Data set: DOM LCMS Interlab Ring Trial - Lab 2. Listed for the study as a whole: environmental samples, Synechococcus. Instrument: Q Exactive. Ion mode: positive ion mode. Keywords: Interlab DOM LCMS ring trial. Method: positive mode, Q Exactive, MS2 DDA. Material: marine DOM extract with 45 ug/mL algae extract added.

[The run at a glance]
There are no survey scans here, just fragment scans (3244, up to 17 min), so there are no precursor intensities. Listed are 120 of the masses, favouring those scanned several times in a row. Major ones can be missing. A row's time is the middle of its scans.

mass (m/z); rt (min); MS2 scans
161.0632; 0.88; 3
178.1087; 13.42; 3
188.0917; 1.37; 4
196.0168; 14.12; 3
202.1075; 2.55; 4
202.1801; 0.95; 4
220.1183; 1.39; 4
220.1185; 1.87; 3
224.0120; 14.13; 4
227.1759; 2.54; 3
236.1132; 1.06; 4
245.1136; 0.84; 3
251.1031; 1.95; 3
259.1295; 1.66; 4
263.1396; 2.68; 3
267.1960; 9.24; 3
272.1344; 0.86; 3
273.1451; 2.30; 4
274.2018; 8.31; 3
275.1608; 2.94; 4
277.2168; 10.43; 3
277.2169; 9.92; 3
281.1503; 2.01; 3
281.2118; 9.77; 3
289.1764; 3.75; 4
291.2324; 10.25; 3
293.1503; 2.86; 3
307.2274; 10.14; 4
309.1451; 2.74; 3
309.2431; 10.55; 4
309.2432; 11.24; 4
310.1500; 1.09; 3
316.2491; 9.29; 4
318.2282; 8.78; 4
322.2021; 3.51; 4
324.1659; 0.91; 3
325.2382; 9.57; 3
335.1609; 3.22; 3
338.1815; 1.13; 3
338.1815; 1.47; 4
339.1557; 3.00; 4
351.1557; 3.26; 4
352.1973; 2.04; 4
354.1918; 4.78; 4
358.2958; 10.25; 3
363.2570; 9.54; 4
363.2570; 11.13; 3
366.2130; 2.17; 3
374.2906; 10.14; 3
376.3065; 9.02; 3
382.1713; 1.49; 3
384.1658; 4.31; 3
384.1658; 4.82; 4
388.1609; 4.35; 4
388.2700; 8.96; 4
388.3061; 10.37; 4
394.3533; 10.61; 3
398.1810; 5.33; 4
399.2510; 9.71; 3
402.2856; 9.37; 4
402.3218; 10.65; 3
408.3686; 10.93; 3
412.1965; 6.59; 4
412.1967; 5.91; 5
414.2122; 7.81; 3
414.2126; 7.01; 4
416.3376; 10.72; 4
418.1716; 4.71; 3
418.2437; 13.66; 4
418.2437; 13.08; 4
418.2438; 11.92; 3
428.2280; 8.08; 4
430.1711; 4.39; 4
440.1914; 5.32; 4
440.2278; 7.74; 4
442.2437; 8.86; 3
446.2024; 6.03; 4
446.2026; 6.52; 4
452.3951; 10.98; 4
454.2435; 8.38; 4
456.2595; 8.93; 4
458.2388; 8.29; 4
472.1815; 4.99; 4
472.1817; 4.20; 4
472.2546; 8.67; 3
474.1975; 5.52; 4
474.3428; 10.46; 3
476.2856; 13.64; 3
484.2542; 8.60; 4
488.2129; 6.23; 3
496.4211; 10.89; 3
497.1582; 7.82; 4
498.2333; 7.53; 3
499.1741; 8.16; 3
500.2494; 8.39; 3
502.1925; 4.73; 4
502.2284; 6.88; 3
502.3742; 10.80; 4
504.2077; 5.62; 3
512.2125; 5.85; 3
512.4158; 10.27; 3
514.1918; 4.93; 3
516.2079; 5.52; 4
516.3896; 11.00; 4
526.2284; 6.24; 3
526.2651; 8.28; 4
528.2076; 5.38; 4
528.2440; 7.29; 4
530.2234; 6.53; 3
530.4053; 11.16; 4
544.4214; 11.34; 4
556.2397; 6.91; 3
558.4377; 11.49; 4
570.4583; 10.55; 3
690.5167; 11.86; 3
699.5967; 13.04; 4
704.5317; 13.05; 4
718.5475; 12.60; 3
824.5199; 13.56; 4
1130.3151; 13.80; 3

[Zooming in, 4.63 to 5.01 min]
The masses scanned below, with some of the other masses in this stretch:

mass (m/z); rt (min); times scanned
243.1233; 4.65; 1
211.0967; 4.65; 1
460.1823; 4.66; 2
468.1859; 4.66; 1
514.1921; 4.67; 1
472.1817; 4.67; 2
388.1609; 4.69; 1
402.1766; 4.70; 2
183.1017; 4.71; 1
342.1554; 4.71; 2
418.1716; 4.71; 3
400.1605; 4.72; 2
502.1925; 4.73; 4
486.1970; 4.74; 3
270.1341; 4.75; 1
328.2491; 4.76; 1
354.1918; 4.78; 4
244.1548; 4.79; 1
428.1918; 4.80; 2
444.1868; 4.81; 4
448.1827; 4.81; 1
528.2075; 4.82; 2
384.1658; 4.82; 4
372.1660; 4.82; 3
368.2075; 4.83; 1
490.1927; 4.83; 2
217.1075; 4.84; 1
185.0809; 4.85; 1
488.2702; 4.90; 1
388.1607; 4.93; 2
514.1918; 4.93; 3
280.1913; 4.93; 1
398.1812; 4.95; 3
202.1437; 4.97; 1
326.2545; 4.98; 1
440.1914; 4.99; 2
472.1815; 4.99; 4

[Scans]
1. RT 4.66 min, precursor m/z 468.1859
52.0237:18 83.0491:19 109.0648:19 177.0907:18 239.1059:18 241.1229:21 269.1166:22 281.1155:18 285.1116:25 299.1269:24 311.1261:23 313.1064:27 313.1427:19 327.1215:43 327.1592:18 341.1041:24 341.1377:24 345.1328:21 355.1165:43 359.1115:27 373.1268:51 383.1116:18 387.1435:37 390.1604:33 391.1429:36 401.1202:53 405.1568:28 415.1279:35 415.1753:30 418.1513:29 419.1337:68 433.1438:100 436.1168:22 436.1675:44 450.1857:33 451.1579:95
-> Best ion formula, uncertain: C22H30NO10+.

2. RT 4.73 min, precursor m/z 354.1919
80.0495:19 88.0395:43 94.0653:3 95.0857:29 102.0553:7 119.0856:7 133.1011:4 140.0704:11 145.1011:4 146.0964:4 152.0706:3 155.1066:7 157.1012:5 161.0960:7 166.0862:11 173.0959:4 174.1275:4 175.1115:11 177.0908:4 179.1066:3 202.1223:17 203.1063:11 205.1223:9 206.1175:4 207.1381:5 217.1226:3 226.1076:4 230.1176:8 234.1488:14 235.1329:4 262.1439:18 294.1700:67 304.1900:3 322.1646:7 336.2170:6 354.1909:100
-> Ion C18H28NO6+, likely [M+H]+ of C18H27NO6; structure open. (p = 0.97).
Peak formulas, by exact mass: 80.0495: C5H6N+; 88.0395: C3H6NO2+; 94.0653: C6H8N+; 95.0857: C7H11+; 102.0553: C4H8NO2+; 119.0856: C9H11+; 133.1011: C10H13+; 140.0704: C7H10NO2+; 145.1011: C11H13+; 146.0964: C10H12N+; 152.0706: C8H10NO2+; 155.1066: C9H15O2+; 157.1012: C12H13+; 161.0960: C11H13O+; 166.0862: C9H12NO2+; 173.0959: C12H13O+; 174.1275: C12H16N+; 175.1115: C12H15O+; 177.0908: C11H13O2+; 179.1066: C11H15O2+; 202.1223: C13H16NO+; 203.1063: C13H15O2+; 205.1223: C13H17O2+; 206.1175: C12H16NO2+; 207.1381: C13H19O2+; 217.1226: C14H17O2+; 226.1076: C11H16NO4+; 234.1488: C14H20NO2+; 235.1329: C14H19O3+; 262.1439: C15H20NO3+ (loss of C3H8O3); 294.1700: C16H24NO4+ (loss of C2H4O2); 322.1646: C17H24NO5+ (loss of CH4O); 354.1909: C18H28NO6+ (precursor)
Ranked candidates for C18H27NO6 [M+H]+: COC(=O)CC1C(C(C)=CC=CC(C)C(=O)OC)CNC1C(=O)OC (in silico): 14%; something else: 86%

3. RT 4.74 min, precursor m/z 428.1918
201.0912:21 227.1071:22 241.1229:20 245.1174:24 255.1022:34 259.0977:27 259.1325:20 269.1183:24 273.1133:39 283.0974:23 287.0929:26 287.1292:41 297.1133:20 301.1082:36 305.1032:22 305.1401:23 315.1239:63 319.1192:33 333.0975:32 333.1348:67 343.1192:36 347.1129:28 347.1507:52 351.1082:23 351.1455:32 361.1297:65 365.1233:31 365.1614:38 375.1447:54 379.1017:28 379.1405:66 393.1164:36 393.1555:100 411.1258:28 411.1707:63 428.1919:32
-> Ion C20H30NO9+, likely [M+NH4]+ of C20H26O9; structure open. (p = 0.98).
Peak formulas, by exact mass: 201.0912: C13H13O2+; 227.1071: C15H15O2+; 245.1174: C15H17O3+; 259.1325: C16H19O3+; 269.1183: C17H17O3+; 283.0974: C17H15O4+; 287.1292: C17H19O4+; 297.1133: C18H17O4+; 301.1082: C17H17O5+; 315.1239: C18H19O5+; 319.1192: C17H19O6+; 333.0975: C17H17O7+; 333.1348: C18H21O6+; 343.1192: C19H19O6+; 347.1129: C18H19O7+; 347.1507: C19H23O6+; 351.1082: C17H19O8+; 351.1455: C18H23O7+ (loss of C2H7NO2); 361.1297: C19H21O7+; 365.1233: C18H21O8+; 375.1447: C20H23O7+ (loss of 2 H2O + NH3); 379.1405: C19H23O8+; 393.1555: C20H25O8+ (loss of H2O + NH3); 428.1919: C20H30NO9+ (precursor)

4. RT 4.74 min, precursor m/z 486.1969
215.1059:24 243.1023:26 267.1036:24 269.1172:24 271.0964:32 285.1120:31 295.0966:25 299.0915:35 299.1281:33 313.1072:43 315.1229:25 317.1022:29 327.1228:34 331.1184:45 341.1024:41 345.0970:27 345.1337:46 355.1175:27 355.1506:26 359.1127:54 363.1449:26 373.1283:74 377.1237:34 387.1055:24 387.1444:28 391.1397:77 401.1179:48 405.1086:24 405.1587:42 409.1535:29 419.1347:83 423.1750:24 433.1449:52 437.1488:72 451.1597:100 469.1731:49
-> The ion is C22H32NO11+. (p = 0.99).
Peak formulas, by exact mass: 215.1059: C14H15O2+; 243.1023: C15H15O3+; 267.1036: C20H13N+•; 327.1228: C19H19O5+; 341.1024: C19H17O6+; 345.1337: C19H21O6+; 355.1175: C20H19O6+; 359.1127: C19H19O7+; 363.1449: C19H23O7+; 373.1283: C20H21O7+; 377.1237: C19H21O8+; 387.1444: C21H23O7+; 391.1397: C20H23O8+; 419.1347: C21H23O9+; 423.1750: C17H29NO11+•; 451.1597: C22H27O10+ (loss of H2O + NH3)

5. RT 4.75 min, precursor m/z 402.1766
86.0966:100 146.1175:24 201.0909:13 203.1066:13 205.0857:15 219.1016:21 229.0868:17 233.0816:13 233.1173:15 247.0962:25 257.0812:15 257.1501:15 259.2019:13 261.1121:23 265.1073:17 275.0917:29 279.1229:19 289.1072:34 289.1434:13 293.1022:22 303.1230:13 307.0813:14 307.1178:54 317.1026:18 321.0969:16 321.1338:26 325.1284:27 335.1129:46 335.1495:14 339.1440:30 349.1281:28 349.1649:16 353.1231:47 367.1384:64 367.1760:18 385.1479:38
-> The ion is C18H28NO9+. (p = 1.00).
Peak formulas, by exact mass: 201.0909: C13H13O2+; 203.1066: C13H15O2+; 205.0857: C12H13O3+; 219.1016: C13H15O3+; 233.1173: C14H17O3+; 257.0812: C15H13O4+; 261.1121: C15H17O4+; 265.1073: C14H17O5+; 275.0917: C15H15O5+; 279.1229: C15H19O5+; 289.1072: C16H17O5+; 289.1434: C17H21O4+; 293.1022: C15H17O6+; 303.1230: C17H19O5+; 307.0813: C15H15O7+; 307.1178: C16H19O6+; 317.1026: C17H17O6+; 321.0969: C16H17O7+; 321.1338: C17H21O6+; 325.1284: C16H21O7+ (loss of C2H7NO2); 335.1129: C17H19O7+; 339.1440: C17H23O7+ (loss of CH5NO2); 349.1281: C18H21O7+ (loss of 2 H2O + NH3); 353.1231: C17H21O8+; 367.1384: C18H23O8+ (loss of H2O + NH3); 385.1479: C18H25O9+ (loss of NH3)

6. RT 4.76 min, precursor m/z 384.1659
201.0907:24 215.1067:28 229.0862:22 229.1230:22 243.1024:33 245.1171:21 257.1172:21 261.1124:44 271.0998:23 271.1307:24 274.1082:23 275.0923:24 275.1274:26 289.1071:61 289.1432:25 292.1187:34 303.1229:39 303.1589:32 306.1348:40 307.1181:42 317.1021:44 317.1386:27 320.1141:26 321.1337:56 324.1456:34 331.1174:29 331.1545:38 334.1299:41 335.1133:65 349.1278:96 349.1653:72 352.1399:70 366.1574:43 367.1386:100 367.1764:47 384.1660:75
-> The ion is C18H26NO8+. (p = 0.99).
Peak formulas, by exact mass: 201.0907: C13H13O2+; 215.1067: C14H15O2+; 229.1230: C15H17O2+; 243.1024: C15H15O3+; 245.1171: C15H17O3+; 257.1172: C16H17O3+; 261.1124: C15H17O4+; 274.1082: C15H16NO4+; 275.0923: C15H15O5+; 275.1274: C16H19O4+; 289.1071: C16H17O5+; 289.1432: C17H21O4+ (loss of CH5NO4); 292.1187: C15H18NO5+ (loss of C3H8O3); 303.1229: C17H19O5+; 306.1348: C16H20NO5+ (loss of C2H6O3); 307.1181: C16H19O6+ (loss of C2H7NO2); 317.1021: C17H17O6+; 320.1141: C16H18NO6+; 321.1337: C17H21O6+ (loss of CH5NO2); 324.1456: C16H22NO6+ (loss of C2H4O2); 331.1174: C18H19O6+ (loss of 2 H2O + NH3); 334.1299: C17H20NO6+; 335.1133: C17H19O7+; 349.1278: C18H21O7+ (loss of H2O + NH3); 352.1399: C17H22NO7+ (loss of CH4O); 367.1386: C18H23O8+ (loss of NH3); 384.1660: C18H26NO8+ (precursor)

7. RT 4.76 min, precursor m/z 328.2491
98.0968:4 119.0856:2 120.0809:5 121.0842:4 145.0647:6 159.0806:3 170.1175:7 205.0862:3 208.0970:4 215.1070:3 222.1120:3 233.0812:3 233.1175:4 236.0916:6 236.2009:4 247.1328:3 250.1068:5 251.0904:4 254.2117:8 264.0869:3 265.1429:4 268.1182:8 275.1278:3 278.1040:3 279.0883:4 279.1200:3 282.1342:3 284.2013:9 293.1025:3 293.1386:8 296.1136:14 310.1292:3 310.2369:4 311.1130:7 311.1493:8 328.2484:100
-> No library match. No formula scored well. Fragments with one fitting formula: 120.0809 C8H10N+, 119.0856 C9H11+, 98.0968 C6H12N+.

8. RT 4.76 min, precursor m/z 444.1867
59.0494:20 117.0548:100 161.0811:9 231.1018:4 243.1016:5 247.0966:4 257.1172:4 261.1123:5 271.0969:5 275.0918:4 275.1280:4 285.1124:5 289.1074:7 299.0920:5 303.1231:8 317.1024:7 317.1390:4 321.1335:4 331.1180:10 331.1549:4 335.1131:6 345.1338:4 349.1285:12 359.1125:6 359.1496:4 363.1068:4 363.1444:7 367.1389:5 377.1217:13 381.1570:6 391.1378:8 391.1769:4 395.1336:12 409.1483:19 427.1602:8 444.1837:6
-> Ion C20H30NO10+, likely [M+NH4]+ of C20H26O10; structure open. (p = 0.86).
Peak formulas, by exact mass: 59.0494: C3H7O+; 117.0548: C5H9O3+; 161.0811: C7H13O4+; 243.1016: C15H15O3+; 261.1123: C15H17O4+; 285.1124: C17H17O4+; 299.0920: C17H15O5+; 303.1231: C17H19O5+; 317.1024: C17H17O6+; 331.1180: C18H19O6+; 335.1131: C17H19O7+; 349.1285: C18H21O7+; 359.1125: C19H19O7+; 363.1444: C19H23O7+; 367.1389: C18H23O8+ (loss of C2H7NO2); 377.1217: C19H21O8+; 391.1378: C20H23O8+ (loss of 2 H2O + NH3); 395.1336: C19H23O9+; 409.1483: C20H25O9+ (loss of H2O + NH3); 427.1602: C20H27O10+ (loss of NH3); 444.1837: C20H30NO10+ (precursor)

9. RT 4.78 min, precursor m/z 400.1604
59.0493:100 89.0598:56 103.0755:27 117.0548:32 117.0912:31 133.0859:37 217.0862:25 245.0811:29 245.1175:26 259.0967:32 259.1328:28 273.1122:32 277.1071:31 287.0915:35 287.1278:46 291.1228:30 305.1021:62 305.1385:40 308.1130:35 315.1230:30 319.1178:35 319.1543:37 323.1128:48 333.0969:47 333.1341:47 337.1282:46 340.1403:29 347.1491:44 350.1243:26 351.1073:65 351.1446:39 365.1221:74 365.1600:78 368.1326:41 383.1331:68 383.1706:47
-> The ion is C18H26NO9+. (p = 1.00).
Peak formulas, by exact mass: 59.0493: C3H7O+; 89.0598: C4H9O2+; 103.0755: C5H11O2+; 117.0548: C5H9O3+; 117.0912: C6H13O2+; 133.0859: C6H13O3+; 217.0862: C13H13O3+; 245.1175: C15H17O3+; 259.0967: C15H15O4+; 259.1328: C16H19O3+; 273.1122: C16H17O4+; 277.1071: C15H17O5+; 287.0915: C16H15O5+; 287.1278: C17H19O4+; 291.1228: C16H19O5+; 305.1021: C16H17O6+; 305.1385: C17H21O5+ (loss of CH5NO4); 308.1130: C15H18NO6+ (loss of C3H8O3); 319.1178: C17H19O6+; 323.1128: C16H19O7+ (loss of C2H7NO2); 333.0969: C17H17O7+; 337.1282: C17H21O7+ (loss of CH5NO2); 340.1403: C16H22NO7+ (loss of C2H4O2); 350.1243: C17H20NO7+; 351.1073: C17H19O8+; 365.1221: C18H21O8+ (loss of H2O + NH3); 368.1326: C17H22NO8+ (loss of CH4O); 383.1331: C18H23O9+ (loss of NH3)

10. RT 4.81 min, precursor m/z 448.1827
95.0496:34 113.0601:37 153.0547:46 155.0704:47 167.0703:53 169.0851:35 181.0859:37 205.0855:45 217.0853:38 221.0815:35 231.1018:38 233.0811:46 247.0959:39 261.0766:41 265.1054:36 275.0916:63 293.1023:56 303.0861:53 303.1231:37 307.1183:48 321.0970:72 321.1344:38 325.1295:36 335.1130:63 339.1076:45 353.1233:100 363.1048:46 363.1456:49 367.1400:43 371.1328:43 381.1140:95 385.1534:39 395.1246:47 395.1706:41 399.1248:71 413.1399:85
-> Best ion formula, uncertain: C19H30NO11+. Another ion of the same compound would help confirm this. (p = 0.80).
Peak formulas, by exact mass: 95.0496: C6H7O+; 113.0601: C6H9O2+; 153.0547: C8H9O3+; 155.0704: C8H11O3+; 167.0703: C9H11O3+; 169.0851: C9H13O3+; 181.0859: C10H13O3+; 205.0855: C12H13O3+; 217.0853: C13H13O3+; 221.0815: C12H13O4+; 231.1018: C14H15O3+; 233.0811: C13H13O4+; 303.0861: C16H15O6+; 303.1231: C17H19O5+; 307.1183: C16H19O6+; 321.0970: C16H17O7+; 321.1344: C17H21O6+; 325.1295: C16H21O7+; 335.1130: C17H19O7+; 339.1076: C16H19O8+; 353.1233: C17H21O8+; 367.1400: C18H23O8+; 371.1328: C17H23O9+ (loss of C2H7NO2)

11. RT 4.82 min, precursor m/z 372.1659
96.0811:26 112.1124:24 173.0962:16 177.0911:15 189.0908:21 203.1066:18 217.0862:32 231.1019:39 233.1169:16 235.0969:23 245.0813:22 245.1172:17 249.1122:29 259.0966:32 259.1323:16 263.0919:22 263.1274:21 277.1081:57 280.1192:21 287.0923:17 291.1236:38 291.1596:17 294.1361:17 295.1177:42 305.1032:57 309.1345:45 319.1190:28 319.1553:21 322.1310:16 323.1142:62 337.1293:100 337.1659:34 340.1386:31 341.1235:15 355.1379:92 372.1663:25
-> The ion is C17H26NO8+. (p = 1.00).
Peak formulas, by exact mass: 173.0962: C12H13O+; 177.0911: C11H13O2+; 189.0908: C12H13O2+; 203.1066: C13H15O2+; 231.1019: C14H15O3+; 233.1169: C14H17O3+; 235.0969: C13H15O4+; 245.0813: C14H13O4+; 245.1172: C15H17O3+; 249.1122: C14H17O4+; 259.0966: C15H15O4+; 259.1323: C16H19O3+; 263.0919: C14H15O5+; 263.1274: C15H19O4+; 277.1081: C15H17O5+; 280.1192: C14H18NO5+ (loss of C3H8O3); 287.0923: C16H15O5+; 291.1236: C16H19O5+; 295.1177: C15H19O6+ (loss of C2H7NO2); 305.1032: C16H17O6+; 309.1345: C16H21O6+ (loss of CH5NO2); 319.1190: C17H19O6+ (loss of 2 H2O + NH3); 323.1142: C16H19O7+; 337.1293: C17H21O7+ (loss of H2O + NH3); 340.1386: C16H22NO7+ (loss of CH4O); 341.1235: C16H21O8+ (loss of CH5N); 355.1379: C17H23O8+ (loss of NH3); 372.1663: C17H26NO8+ (precursor)

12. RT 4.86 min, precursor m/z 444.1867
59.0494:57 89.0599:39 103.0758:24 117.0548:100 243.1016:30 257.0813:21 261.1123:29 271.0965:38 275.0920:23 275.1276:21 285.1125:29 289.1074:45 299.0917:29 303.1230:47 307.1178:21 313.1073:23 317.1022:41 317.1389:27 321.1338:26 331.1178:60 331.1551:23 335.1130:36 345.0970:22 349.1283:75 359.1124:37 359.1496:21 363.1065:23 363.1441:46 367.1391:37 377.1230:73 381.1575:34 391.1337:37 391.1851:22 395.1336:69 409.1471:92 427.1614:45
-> The ion is C20H30NO10+. (p = 1.00).
Peak formulas, by exact mass: 59.0494: C3H7O+; 89.0599: C4H9O2+; 103.0758: C5H11O2+; 117.0548: C5H9O3+; 243.1016: C15H15O3+; 261.1123: C15H17O4+; 275.1276: C16H19O4+; 285.1125: C17H17O4+; 299.0917: C17H15O5+; 303.1230: C17H19O5+; 307.1178: C16H19O6+; 313.1073: C18H17O5+; 317.1022: C17H17O6+; 317.1389: C18H21O5+; 321.1338: C17H21O6+; 331.1178: C18H19O6+; 331.1551: C19H23O5+; 335.1130: C17H19O7+; 345.0970: C18H17O7+; 349.1283: C18H21O7+; 359.1124: C19H19O7+; 363.1065: C18H19O8+; 363.1441: C19H23O7+; 367.1391: C18H23O8+ (loss of C2H7NO2); 377.1230: C19H21O8+; 391.1851: C17H29NO9+•; 395.1336: C19H23O9+; 427.1614: C20H27O10+ (loss of NH3)

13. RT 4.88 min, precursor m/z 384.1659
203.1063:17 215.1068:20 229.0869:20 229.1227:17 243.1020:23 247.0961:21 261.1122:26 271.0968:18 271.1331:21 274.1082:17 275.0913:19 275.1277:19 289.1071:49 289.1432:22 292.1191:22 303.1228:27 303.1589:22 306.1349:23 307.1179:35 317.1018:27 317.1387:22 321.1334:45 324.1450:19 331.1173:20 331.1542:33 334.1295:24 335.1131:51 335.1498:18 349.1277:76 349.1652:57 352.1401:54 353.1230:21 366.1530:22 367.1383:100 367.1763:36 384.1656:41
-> The ion is C18H26NO8+. (p = 0.99).
Peak formulas, by exact mass: 203.1063: C13H15O2+; 215.1068: C14H15O2+; 229.1227: C15H17O2+; 243.1020: C15H15O3+; 247.0961: C14H15O4+; 261.1122: C15H17O4+; 271.0968: C16H15O4+; 271.1331: C17H19O3+; 274.1082: C15H16NO4+; 275.0913: C15H15O5+; 275.1277: C16H19O4+; 289.1071: C16H17O5+; 289.1432: C17H21O4+ (loss of CH5NO4); 292.1191: C15H18NO5+ (loss of C3H8O3); 303.1228: C17H19O5+; 306.1349: C16H20NO5+ (loss of C2H6O3); 307.1179: C16H19O6+ (loss of C2H7NO2); 317.1018: C17H17O6+; 321.1334: C17H21O6+ (loss of CH5NO2); 324.1450: C16H22NO6+ (loss of C2H4O2); 331.1173: C18H19O6+ (loss of 2 H2O + NH3); 334.1295: C17H20NO6+; 335.1131: C17H19O7+; 349.1277: C18H21O7+ (loss of H2O + NH3); 352.1401: C17H22NO7+ (loss of CH4O); 353.1230: C17H21O8+ (loss of CH5N); 367.1383: C18H23O8+ (loss of NH3); 384.1656: C18H26NO8+ (precursor)

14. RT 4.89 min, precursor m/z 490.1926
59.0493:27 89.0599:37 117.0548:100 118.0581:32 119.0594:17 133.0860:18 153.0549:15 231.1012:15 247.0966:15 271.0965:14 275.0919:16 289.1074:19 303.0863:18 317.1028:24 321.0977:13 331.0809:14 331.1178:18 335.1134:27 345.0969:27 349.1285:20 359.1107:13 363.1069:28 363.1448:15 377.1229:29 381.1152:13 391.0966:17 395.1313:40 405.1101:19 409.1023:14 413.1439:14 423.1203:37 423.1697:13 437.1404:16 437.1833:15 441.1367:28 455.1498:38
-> Best ion formula, uncertain: C21H32NO12+.

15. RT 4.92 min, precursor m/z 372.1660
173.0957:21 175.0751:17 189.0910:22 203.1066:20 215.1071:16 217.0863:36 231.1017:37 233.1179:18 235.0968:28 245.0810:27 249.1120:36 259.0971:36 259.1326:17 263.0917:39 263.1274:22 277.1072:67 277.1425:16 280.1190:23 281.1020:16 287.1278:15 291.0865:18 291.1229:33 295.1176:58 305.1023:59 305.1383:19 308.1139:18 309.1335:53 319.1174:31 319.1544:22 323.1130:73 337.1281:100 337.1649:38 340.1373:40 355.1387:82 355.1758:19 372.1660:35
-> The ion is C17H26NO8+. (p = 1.00).
Peak formulas, by exact mass: 173.0957: C12H13O+; 175.0751: C11H11O2+; 189.0910: C12H13O2+; 203.1066: C13H15O2+; 215.1071: C14H15O2+; 231.1017: C14H15O3+; 233.1179: C14H17O3+; 235.0968: C13H15O4+; 245.0810: C14H13O4+; 249.1120: C14H17O4+; 259.0971: C15H15O4+; 259.1326: C16H19O3+; 263.0917: C14H15O5+; 263.1274: C15H19O4+; 277.1072: C15H17O5+; 277.1425: C16H21O4+ (loss of CH5NO4); 280.1190: C14H18NO5+ (loss of C3H8O3); 281.1020: C14H17O6+ (loss of C3H9NO2); 291.0865: C15H15O6+; 291.1229: C16H19O5+; 295.1176: C15H19O6+ (loss of C2H7NO2); 305.1023: C16H17O6+; 308.1139: C15H18NO6+; 309.1335: C16H21O6+ (loss of CH5NO2); 319.1174: C17H19O6+ (loss of 2 H2O + NH3); 323.1130: C16H19O7+; 337.1281: C17H21O7+ (loss of H2O + NH3); 355.1387: C17H23O8+ (loss of NH3); 372.1660: C17H26NO8+ (precursor)

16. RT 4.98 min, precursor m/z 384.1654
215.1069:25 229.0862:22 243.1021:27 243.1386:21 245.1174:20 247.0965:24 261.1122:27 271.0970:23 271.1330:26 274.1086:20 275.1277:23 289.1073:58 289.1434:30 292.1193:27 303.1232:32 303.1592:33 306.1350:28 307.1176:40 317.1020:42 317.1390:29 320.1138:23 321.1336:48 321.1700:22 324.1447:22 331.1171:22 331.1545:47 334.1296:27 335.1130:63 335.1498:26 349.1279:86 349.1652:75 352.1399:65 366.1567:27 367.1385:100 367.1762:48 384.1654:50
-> The ion is C18H26NO8+. (p = 0.99).
Peak formulas, by exact mass: 215.1069: C14H15O2+; 243.1021: C15H15O3+; 243.1386: C16H19O2+; 245.1174: C15H17O3+; 247.0965: C14H15O4+; 261.1122: C15H17O4+; 271.0970: C16H15O4+; 271.1330: C17H19O3+; 274.1086: C15H16NO4+; 275.1277: C16H19O4+; 289.1073: C16H17O5+; 289.1434: C17H21O4+ (loss of CH5NO4); 292.1193: C15H18NO5+ (loss of C3H8O3); 303.1232: C17H19O5+; 306.1350: C16H20NO5+ (loss of C2H6O3); 307.1176: C16H19O6+ (loss of C2H7NO2); 317.1020: C17H17O6+; 320.1138: C16H18NO6+; 321.1336: C17H21O6+ (loss of CH5NO2); 324.1447: C16H22NO6+ (loss of C2H4O2); 331.1171: C18H19O6+ (loss of 2 H2O + NH3); 334.1296: C17H20NO6+; 335.1130: C17H19O7+; 349.1279: C18H21O7+ (loss of H2O + NH3); 352.1399: C17H22NO7+ (loss of CH4O); 367.1385: C18H23O8+ (loss of NH3); 384.1654: C18H26NO8+ (precursor)

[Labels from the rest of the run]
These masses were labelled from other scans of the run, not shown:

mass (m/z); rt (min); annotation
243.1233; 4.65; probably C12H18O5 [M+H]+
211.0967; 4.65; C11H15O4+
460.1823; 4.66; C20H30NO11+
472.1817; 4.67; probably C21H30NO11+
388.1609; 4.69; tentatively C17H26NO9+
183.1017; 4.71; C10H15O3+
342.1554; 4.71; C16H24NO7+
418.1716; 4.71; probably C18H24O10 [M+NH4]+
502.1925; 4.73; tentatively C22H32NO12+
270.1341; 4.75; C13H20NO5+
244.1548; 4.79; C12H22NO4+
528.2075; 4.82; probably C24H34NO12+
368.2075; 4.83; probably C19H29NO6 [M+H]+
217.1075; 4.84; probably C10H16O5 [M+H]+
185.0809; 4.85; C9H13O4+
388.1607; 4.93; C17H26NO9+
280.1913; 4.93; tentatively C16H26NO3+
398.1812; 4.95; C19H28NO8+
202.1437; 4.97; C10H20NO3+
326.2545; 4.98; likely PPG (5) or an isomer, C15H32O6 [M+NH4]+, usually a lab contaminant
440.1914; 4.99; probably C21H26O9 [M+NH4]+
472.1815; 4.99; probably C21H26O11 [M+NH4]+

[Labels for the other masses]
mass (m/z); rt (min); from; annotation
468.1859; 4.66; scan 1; tentatively C22H30NO10+
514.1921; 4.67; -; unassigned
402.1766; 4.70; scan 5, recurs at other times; C18H28NO9+ (perhaps background, or a peak's tail)
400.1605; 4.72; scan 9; C18H26NO9+
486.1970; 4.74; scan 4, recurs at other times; C22H32NO11+ (perhaps background, or a peak's tail)
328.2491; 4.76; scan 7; unassigned
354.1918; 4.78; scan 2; probably C18H27NO6 [M+H]+
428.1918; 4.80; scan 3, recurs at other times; probably C20H26O9 [M+NH4]+ (perhaps background, or a peak's tail)
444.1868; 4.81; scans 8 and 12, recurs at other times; probably C20H26O10 [M+NH4]+ (perhaps background, or a peak's tail)
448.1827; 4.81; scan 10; tentatively C19H30NO11+
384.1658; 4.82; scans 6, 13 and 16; C18H26NO8+
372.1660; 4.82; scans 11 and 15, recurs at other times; C17H26NO8+ (perhaps background, or a peak's tail)
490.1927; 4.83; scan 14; tentatively C21H32NO12+
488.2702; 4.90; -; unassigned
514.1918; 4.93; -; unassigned